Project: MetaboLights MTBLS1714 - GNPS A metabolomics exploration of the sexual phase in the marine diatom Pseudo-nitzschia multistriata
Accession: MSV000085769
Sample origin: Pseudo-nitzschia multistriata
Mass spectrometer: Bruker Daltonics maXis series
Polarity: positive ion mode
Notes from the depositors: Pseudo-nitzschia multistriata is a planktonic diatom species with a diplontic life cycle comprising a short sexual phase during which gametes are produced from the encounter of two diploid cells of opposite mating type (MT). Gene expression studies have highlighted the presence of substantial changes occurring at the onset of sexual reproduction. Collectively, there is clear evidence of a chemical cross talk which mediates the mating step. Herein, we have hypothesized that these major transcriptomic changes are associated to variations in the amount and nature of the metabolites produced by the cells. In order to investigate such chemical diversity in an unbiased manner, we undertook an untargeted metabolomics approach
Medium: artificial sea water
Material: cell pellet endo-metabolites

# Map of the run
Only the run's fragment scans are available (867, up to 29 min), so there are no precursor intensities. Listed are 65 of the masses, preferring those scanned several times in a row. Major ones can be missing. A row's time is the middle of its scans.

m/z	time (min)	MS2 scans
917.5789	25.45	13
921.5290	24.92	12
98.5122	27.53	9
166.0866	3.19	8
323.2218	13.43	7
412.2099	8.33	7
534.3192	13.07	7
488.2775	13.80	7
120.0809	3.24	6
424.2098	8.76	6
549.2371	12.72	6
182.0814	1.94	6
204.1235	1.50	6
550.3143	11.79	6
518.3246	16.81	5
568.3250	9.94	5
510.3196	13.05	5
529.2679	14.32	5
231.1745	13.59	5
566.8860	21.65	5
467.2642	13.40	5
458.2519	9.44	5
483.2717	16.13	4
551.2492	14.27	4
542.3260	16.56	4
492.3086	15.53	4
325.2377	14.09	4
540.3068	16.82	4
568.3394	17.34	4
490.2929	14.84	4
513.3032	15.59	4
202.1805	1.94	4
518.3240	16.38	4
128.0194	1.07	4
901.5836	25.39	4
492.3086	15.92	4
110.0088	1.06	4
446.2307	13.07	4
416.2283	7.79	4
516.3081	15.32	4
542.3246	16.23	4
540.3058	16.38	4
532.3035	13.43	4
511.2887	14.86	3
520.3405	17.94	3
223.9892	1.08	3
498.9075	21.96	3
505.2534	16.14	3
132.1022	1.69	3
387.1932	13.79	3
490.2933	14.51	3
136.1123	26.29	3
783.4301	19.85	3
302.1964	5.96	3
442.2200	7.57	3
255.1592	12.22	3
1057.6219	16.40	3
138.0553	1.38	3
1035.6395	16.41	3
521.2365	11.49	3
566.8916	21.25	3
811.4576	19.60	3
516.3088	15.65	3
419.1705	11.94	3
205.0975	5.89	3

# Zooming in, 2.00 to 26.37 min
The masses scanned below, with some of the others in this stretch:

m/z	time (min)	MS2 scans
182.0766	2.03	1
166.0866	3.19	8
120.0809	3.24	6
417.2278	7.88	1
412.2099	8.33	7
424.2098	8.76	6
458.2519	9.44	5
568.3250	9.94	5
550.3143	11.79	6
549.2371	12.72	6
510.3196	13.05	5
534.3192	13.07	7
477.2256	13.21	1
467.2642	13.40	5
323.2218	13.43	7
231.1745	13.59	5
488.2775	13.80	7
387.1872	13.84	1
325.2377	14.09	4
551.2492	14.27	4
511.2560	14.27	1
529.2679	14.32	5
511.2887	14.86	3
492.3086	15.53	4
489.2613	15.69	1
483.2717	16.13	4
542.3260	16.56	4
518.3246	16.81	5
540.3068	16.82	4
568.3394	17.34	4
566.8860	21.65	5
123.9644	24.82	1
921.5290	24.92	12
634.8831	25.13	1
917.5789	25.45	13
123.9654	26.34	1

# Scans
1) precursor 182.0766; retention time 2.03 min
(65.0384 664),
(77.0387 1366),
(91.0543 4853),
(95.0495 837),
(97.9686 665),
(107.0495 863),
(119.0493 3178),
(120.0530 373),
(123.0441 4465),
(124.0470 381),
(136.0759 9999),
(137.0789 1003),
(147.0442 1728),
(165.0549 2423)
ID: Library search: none. Formula: undetermined. Small ions: 107.0495 C7H7O+, 91.0543 C7H7+, 77.0387 C6H5+. Possible markers: 91.0543 (benzyl or tropylium).

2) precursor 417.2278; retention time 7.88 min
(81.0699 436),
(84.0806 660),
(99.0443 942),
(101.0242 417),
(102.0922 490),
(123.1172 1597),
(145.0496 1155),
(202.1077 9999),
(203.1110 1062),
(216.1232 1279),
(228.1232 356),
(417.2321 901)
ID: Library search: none. Formula: undetermined. Small ions: 123.1172 C9H15+, 99.0443 C5H7O2+, 84.0806 C5H10N+.

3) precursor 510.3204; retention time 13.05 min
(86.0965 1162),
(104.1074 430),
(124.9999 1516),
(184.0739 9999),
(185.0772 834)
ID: A weak lead: PC 16:0, C24H48NO8P, [M+H]+.
Fragment ions:
  184.0739 C5H15NO4P+
  124.9999 C2H6O4P+
  104.1074 C5H14NO+
  86.0965 C5H12N+

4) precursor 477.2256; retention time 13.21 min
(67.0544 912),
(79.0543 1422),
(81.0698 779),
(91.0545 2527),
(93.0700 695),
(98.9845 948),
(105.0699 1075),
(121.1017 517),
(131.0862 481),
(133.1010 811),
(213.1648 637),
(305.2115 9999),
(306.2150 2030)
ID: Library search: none. Ranked ion formulas (unconfirmed): C22H38O9P+, score 0.75; C27H34NaO6+, score 0.11. The first would be C22H37O9P as [M+H]+. Under C22H38O9P+: fragment formulas: 305.2115 C19H29O3+, 213.1648 C16H21+, 133.1010 C10H13+, 131.0862 C10H11+, 121.1017 C9H13+, 105.0699 C8H9+, 98.9845 H4O4P+, 93.0700 C7H9+, 91.0545 C7H7+, 81.0698 C6H9+, 79.0543 C6H7+, 67.0544 C5H7+.

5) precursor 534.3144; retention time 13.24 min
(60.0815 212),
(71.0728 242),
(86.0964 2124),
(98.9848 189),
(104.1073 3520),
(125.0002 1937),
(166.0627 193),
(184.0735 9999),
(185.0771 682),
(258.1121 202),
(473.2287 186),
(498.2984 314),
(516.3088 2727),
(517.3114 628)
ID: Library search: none. Formula: undetermined. Small ions: 104.1073 C5H14NO+, 86.0964 C5H12N+. Possible markers: 104.1073 (choline).

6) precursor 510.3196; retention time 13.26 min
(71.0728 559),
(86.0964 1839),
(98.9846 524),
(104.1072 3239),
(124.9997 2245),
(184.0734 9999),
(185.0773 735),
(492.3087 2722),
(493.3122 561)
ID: A weak lead: LPC 16:1;O, C24H48NO8P, [M+H]+.
Fragment ions:
  492.3087 C24H47NO7P+ (H2O lost)
  184.0734 C5H15NO4P+
  124.9997 C2H6O4P+
  104.1072 C5H14NO+
  98.9846 H4O4P+
  86.0964 C5H12N+

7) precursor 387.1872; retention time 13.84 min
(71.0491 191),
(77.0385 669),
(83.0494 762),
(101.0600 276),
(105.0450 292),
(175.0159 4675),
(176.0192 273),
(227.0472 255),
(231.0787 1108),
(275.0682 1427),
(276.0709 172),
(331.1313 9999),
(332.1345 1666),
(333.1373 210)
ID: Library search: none. Formula: undetermined. Small ions: 83.0494 C5H7O+, 77.0385 C6H5+.

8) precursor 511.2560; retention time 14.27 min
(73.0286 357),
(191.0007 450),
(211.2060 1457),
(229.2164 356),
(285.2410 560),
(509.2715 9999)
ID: Best ion formula, uncertain: C23H43O10S+. Another ion of the same compound would help confirm this. Some main peaks are unassigned, so the spectrum may be mixed.

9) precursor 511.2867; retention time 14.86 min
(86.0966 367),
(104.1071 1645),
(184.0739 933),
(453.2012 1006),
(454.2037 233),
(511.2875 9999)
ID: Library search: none. Formula: undetermined. Small ions: 104.1071 C5H14NO+, 86.0966 C5H12N+. Possible markers: 104.1071 (choline).

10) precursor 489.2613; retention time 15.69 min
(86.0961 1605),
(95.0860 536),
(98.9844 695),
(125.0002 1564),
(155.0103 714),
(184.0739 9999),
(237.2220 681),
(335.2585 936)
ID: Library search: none. Formula: undetermined. Small ions: 95.0860 C7H11+, 86.0961 C5H12N+.

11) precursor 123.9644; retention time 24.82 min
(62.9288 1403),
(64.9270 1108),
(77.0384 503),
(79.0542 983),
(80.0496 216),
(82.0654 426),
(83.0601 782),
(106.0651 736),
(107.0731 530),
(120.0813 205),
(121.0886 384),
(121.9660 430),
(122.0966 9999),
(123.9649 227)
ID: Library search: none. Formula: undetermined.

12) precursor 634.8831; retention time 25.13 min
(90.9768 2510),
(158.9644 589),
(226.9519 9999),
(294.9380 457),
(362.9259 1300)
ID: Likely inorganic or metal-containing ion.

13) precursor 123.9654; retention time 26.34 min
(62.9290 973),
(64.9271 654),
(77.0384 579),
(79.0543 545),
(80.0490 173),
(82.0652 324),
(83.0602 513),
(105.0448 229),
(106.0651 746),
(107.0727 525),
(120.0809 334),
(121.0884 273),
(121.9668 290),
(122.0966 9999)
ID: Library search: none. Formula: undetermined.

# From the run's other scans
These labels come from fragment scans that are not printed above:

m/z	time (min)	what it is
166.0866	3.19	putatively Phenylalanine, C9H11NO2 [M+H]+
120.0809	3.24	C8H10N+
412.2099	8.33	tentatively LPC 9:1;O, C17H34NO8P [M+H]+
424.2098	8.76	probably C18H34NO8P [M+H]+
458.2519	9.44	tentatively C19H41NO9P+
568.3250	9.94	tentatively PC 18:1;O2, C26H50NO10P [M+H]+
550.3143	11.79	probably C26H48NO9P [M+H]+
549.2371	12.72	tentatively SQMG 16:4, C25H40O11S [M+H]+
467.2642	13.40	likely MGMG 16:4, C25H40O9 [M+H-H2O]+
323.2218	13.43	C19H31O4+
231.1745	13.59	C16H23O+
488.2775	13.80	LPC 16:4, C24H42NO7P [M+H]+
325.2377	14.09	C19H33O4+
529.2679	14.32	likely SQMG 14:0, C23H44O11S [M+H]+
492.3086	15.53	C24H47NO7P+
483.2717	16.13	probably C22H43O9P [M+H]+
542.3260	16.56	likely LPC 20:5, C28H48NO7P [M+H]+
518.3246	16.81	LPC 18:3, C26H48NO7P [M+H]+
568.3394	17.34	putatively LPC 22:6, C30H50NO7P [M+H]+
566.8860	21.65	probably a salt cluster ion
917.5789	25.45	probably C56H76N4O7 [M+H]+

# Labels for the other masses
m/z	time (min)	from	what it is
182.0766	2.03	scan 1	unknown
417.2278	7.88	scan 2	unknown
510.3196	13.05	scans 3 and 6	tentatively PC 16:0, C24H48NO8P [M+H]+
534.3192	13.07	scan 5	unknown
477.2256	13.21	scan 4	unknown
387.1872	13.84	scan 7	unknown
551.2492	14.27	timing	probably [M+Na]+ of the molecule that gives 529.2679 (likely SQMG 14:0)
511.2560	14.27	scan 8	tentatively C23H43O10S+ (the spectrum may be mixed)
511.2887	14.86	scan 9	unknown
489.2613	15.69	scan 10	unknown
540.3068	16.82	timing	probably [M+Na]+ of the molecule that gives 518.3246 (LPC 18:3)
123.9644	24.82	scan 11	unknown
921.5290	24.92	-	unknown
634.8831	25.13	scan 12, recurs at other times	probably an inorganic or metal-containing ion (perhaps background, or a peak's tail)
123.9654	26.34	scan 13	unknown

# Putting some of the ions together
- At 14.32 min, 2 masses probably come from one molecule, likely SQMG 14:0 (C23H44O11S): 529.2679 [M+H]+ and 551.2492 [M+Na]+.
- At 16.81 min, 2 masses probably come from one molecule, LPC 18:3 (C26H48NO7P): 518.3246 [M+H]+ and 540.3068 [M+Na]+.